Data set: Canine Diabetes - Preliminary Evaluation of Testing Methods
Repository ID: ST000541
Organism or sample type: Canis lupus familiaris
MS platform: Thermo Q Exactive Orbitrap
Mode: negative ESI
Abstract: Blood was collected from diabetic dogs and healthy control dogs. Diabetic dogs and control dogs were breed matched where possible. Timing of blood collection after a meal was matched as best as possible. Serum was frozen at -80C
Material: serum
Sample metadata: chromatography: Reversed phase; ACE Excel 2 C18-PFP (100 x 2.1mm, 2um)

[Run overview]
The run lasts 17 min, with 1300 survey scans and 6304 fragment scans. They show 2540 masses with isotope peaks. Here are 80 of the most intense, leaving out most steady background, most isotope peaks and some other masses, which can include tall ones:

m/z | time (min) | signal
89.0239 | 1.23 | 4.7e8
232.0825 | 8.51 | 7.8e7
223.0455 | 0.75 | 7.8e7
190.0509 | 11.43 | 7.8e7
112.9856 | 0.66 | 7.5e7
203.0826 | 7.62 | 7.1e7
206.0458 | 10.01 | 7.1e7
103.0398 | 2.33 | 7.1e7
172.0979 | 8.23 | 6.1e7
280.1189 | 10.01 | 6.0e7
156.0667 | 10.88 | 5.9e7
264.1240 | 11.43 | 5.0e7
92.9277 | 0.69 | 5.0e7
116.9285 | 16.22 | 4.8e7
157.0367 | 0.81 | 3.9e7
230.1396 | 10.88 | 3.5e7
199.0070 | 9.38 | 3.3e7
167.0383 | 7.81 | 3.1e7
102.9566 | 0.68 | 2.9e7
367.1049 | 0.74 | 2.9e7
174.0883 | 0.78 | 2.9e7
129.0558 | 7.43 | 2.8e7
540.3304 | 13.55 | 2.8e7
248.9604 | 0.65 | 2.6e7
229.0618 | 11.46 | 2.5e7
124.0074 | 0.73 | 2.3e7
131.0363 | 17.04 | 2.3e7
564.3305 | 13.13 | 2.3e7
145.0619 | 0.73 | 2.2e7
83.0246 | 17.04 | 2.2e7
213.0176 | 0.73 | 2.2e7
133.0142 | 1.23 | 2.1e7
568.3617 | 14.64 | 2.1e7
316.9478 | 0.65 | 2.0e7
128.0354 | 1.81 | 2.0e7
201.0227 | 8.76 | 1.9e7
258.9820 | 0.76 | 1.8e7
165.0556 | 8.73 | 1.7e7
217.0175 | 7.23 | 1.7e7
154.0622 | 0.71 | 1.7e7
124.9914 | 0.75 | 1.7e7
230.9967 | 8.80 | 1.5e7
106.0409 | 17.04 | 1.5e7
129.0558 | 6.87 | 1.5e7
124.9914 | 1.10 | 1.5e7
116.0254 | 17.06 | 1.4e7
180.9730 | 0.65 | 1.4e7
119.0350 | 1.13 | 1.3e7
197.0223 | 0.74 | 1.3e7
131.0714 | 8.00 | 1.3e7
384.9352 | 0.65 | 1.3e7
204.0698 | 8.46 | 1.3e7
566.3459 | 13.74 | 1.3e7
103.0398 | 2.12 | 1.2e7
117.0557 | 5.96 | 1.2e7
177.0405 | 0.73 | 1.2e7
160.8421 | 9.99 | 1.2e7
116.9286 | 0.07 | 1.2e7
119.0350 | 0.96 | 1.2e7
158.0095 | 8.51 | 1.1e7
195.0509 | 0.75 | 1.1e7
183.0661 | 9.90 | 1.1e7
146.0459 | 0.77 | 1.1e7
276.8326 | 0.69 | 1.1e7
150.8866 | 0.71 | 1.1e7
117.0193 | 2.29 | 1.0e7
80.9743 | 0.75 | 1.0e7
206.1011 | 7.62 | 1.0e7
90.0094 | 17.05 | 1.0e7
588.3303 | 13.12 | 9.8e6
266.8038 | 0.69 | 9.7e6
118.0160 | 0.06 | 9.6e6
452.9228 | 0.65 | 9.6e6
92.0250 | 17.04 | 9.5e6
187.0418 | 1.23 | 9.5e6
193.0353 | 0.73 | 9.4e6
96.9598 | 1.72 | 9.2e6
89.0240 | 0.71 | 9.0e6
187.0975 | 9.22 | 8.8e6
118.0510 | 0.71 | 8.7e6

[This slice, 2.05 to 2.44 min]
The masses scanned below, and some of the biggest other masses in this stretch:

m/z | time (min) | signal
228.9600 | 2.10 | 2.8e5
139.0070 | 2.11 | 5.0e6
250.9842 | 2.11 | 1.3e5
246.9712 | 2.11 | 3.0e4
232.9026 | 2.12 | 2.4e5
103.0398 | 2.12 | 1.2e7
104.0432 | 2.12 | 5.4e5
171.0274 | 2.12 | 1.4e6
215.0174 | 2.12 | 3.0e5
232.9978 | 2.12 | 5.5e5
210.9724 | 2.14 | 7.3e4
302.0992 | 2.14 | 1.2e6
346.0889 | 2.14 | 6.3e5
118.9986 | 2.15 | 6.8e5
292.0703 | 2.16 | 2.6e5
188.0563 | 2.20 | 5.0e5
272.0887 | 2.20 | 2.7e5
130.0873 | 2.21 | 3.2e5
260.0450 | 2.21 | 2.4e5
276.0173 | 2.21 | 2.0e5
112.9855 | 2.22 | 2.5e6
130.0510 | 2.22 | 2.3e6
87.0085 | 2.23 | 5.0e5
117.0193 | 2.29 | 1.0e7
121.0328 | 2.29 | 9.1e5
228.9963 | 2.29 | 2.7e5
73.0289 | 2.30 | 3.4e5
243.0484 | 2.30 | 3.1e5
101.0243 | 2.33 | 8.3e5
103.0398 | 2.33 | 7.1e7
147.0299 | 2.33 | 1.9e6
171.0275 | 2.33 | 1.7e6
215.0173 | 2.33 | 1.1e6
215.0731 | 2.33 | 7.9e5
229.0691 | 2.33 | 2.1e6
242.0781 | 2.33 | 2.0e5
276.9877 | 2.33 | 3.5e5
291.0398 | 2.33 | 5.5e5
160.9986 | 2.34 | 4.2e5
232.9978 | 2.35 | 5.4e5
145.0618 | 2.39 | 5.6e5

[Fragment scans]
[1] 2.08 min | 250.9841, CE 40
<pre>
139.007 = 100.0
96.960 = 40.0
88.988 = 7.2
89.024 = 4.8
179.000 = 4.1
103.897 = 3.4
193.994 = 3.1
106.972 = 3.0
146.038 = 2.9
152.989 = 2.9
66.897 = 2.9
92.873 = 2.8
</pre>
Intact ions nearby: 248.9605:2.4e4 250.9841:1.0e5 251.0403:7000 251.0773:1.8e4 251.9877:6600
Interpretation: Ion formula probably C5H8NaO8S-. This ion alone may not settle the call.
Annotated peaks:
- m/z 88.988 C2HO4-
- m/z 89.024 C3H5O3-
- m/z 96.960 HO4S-
- m/z 139.007 C3H7O4S-
- m/z 179.000 C3H8NaO5S- (loss of C2O3)

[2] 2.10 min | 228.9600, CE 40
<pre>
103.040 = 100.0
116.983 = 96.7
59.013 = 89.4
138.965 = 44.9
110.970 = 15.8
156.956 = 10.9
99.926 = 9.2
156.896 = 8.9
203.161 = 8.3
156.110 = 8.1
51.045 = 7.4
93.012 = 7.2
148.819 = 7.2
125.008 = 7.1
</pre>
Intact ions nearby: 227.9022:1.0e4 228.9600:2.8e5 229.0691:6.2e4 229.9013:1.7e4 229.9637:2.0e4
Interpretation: Likely inorganic or metal-containing ion. This scan alone may not settle the call.

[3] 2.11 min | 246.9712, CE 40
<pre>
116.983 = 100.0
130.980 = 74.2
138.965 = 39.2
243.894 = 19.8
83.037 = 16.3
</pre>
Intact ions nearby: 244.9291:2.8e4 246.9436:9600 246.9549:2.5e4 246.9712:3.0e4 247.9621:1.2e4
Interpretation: Likely inorganic or metal-containing ion. The spectrum may be mixed.

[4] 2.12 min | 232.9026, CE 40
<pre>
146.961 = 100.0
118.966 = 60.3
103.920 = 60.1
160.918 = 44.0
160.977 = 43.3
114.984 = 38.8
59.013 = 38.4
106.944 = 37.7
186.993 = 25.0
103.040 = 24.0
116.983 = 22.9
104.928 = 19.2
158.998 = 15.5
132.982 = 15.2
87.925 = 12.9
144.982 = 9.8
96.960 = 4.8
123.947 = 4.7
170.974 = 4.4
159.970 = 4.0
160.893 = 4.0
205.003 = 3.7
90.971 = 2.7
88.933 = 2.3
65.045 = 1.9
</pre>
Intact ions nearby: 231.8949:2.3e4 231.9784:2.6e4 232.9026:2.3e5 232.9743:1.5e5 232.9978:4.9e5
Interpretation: Likely inorganic or metal-containing ion. The spectrum may be mixed.

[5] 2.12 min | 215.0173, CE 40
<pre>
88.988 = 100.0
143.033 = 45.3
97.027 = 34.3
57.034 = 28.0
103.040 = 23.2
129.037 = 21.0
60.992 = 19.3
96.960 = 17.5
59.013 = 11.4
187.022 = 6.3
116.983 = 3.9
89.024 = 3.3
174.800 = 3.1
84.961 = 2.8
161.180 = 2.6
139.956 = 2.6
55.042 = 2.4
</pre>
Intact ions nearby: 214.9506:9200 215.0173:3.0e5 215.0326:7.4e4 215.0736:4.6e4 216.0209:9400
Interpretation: C6H6F3O5-; most likely C4H6O3 as [M+CF3COO]-. No structure assigned. This ion alone may not settle the call.
Annotated peaks:
- m/z 57.034 C3H5O-
- m/z 59.013 C2H3O2-
- m/z 60.992 CHO3-
- m/z 88.988 C2HO4-
- m/z 97.027 C3H4F3-
- m/z 143.033 C4H6F3O2- (loss of C2O3)
- m/z 187.022 C5H6F3O4- (loss of CO)

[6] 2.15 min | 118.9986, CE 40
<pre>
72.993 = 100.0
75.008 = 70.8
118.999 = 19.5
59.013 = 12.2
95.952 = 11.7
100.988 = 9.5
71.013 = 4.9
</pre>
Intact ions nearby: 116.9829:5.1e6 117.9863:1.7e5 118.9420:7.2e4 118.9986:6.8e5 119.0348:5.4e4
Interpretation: Ion formula C3H3O5-; adduct and structure open.
Annotated peaks:
- m/z 72.993 C2HO3- (loss of CH2O2)
- m/z 75.008 C2H3O3- (loss of CO2)
- m/z 100.988 C3HO4- (loss of H2O)
- m/z 118.999 precursor

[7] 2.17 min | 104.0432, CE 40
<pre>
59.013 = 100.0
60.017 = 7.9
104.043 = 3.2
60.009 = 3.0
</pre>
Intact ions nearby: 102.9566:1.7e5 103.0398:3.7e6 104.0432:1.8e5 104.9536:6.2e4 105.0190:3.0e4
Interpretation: C4H7O3-; most likely C4H8O3 as [M-H]-. No structure assigned. The selected precursor is its M+1 isotope peak.

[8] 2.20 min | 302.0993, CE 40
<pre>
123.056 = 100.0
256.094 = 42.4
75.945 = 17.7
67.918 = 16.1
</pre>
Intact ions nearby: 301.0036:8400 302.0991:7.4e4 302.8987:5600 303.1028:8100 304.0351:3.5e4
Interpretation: Ion formula C11H16N3O7-; adduct and structure open. Likely class: Pyrimidine nucleosides.
Annotated peaks:
- m/z 123.056 C6H7N2O-
- m/z 256.094 C10H14N3O5- (loss of CH2O2)

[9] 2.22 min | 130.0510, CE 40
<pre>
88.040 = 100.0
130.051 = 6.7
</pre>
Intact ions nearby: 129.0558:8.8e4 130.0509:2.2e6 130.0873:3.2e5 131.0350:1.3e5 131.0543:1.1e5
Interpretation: [M-H]- of C5H9NO3, probably N-acetylalanine, CC(=O)NC(C)C(=O)O. Likely class: Carboxylic acids and derivatives. This scan alone may not settle the call.
Annotated peaks:
- m/z 88.040 C3H6NO2- (loss of C2H2O)
- m/z 130.051 precursor
Ranked candidates for C5H9NO3 [M-H]-:
- N-acetylalanine, CC(=O)NC(C)C(=O)O, p=0.73
- something else, p=0.27

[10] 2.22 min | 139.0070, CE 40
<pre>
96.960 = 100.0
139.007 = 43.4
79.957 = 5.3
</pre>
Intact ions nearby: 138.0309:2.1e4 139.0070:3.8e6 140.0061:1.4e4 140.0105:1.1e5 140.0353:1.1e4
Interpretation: C3H7O4S-; most likely C3H8O4S as [M-H]-. No structure assigned.
Annotated peaks:
- m/z 96.960 HO4S- (loss of C3H6)
- m/z 139.007 precursor
Ranked candidates for C3H8O4S [M-H]-:
- propan-2-yl hydrogen sulfate, CC(C)OS(=O)(=O)O, p=0.24
- propyl hydrogen sulfate, CCCOS(=O)(=O)O, p=0.21
- 2-hydroxypropane-1-sulfonic acid, CC(O)CS(=O)(=O)O, p=0.05
- something else, p=0.50

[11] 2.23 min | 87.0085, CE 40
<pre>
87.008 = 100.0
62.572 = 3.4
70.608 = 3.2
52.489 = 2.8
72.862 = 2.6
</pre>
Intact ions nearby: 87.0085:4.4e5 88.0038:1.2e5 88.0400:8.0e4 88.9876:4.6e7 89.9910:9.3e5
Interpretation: Ion formula probably C3H3O3-. This scan alone may not settle the call.

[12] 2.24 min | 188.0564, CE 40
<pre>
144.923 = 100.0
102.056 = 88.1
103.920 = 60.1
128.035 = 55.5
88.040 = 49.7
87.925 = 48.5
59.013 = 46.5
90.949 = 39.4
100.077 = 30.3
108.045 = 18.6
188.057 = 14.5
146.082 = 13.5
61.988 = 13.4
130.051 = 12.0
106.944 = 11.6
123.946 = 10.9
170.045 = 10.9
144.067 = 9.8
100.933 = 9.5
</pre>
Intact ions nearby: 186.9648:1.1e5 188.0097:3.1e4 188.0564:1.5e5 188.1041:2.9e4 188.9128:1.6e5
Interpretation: Ion formula C7H10NO5-; adduct and structure open. Likely class: Carboxylic acids and derivatives.
Annotated peaks:
- m/z 59.013 C2H3O2-
- m/z 88.040 C3H6NO2-
- m/z 100.077 C5H10NO- (loss of C2O4)
- m/z 102.056 C4H8NO2- (loss of C3H2O3)
- m/z 108.045 C6H6NO- (loss of CH4O4)
- m/z 128.035 C5H6NO3- (loss of C2H4O2)
- m/z 130.051 C5H8NO3- (loss of C2H2O2)
- m/z 144.067 C6H10NO3- (loss of CO2)
- m/z 170.045 C7H8NO4- (loss of H2O)
- m/z 188.057 precursor

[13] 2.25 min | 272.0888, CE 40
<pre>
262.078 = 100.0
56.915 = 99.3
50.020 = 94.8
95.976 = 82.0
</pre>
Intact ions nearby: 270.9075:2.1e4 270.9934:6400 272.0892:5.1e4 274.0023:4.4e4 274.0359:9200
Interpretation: Ion formula C10H14N3O6-; adduct and structure open. This scan alone may not settle the call. Some main peaks are unassigned, so the spectrum may be mixed.

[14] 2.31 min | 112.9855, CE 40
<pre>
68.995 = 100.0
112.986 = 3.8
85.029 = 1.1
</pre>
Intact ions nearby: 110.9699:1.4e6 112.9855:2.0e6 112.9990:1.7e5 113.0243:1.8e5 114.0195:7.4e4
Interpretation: [M-H]- of C2HF3O2, probably Trifluoroacetic acid, O=C(O)C(F)(F)F. Likely class: Carboxylic acids and derivatives.
Annotated peaks:
- m/z 68.995 CF3- (loss of CO2)
- m/z 112.986 precursor
Ranked candidates for C2HF3O2 [M-H]-:
- Trifluoroacetic acid, O=C(O)C(F)(F)F, p=0.70
- something else, p=0.30

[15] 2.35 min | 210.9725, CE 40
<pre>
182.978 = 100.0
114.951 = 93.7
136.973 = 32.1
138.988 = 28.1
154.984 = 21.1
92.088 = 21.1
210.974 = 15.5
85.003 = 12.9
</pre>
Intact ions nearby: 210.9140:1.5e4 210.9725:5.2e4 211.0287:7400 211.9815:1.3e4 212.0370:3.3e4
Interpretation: Likely inorganic or metal-containing ion.

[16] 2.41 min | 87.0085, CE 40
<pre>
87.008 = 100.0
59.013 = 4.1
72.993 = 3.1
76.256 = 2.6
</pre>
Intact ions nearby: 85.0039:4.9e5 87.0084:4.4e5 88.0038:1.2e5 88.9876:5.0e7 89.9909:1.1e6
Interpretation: C3H3O3-; most likely C3H4O3 as [M-H]-. No structure assigned.
Annotated peaks:
- m/z 59.013 C2H3O2- (loss of CO)
- m/z 72.993 C2HO3- (loss of CH2)
- m/z 87.008 precursor
Ranked candidates for C3H4O3 [M-H]-:
- Glycidic acid, O=C(O)C1CO1, p=0.17
- 2,3-dihydroxycyclopropan-1-one, O=C1C(O)C1O, p=0.06
- hydroxypyruvaldehyde, O=CC(=O)CO, p=0.03
- something else, p=0.74

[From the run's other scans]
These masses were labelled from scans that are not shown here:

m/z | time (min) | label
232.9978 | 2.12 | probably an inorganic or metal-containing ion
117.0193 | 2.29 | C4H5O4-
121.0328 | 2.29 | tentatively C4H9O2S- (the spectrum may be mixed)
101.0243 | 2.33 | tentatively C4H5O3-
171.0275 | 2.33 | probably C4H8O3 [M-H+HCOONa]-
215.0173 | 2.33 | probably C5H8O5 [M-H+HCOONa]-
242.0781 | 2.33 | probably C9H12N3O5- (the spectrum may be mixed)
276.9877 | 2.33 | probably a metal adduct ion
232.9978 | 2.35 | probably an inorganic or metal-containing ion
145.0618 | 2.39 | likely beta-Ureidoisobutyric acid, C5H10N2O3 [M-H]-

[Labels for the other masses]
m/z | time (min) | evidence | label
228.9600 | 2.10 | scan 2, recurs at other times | probably an inorganic or metal-containing ion (perhaps background, or a peak's tail)
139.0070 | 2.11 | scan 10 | probably C3H8O4S [M-H]-
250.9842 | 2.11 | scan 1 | tentatively C5H8NaO8S-
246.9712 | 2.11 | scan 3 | probably an inorganic or metal-containing ion
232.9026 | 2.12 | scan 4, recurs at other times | probably an inorganic or metal-containing ion (perhaps background, or a peak's tail)
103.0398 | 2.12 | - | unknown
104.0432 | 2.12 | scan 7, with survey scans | probably an isotope peak of 103.0398
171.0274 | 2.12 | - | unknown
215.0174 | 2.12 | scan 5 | probably C4H6O3 [M+CF3COO]-
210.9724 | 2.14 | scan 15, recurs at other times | probably an inorganic or metal-containing ion (perhaps background, or a peak's tail)
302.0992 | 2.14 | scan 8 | C11H16N3O7-
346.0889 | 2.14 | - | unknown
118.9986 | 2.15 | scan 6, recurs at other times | C3H3O5- (perhaps background, or a peak's tail)
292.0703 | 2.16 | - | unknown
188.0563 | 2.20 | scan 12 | C7H10NO5-
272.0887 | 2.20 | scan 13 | probably C10H14N3O6- (the spectrum may be mixed)
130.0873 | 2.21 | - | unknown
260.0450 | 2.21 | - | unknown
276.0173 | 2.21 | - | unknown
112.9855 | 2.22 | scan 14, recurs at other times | likely Trifluoroacetic acid, C2HF3O2 [M-H]-, usually a lab contaminant (perhaps background, or a peak's tail)
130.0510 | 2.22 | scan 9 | likely N-acetylalanine, C5H9NO3 [M-H]-
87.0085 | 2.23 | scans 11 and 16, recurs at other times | probably C3H4O3 [M-H]- (perhaps background, or a peak's tail)
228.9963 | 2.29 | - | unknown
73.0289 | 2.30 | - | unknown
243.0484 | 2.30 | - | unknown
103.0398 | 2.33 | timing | probably [M-H]- of the molecule that gives 171.0275 (C4H8O3)
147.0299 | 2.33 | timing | probably [M-H]- of the molecule that gives 215.0173 (C5H8O5)
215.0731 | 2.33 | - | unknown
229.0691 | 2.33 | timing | probably [2M+Na-2H]- of the molecule that gives 171.0275 (C4H8O3)
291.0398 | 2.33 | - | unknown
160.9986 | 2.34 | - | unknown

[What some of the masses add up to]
- At 2.33 min, 3 masses probably come from one molecule, C4H8O3: 171.0275 [M-H+HCOONa]-, 103.0398 [M-H]- and 229.0691 [2M+Na-2H]-.
- At 2.33 min, 2 masses probably come from one molecule, C5H8O5: 215.0173 [M-H+HCOONa]- and 147.0299 [M-H]-.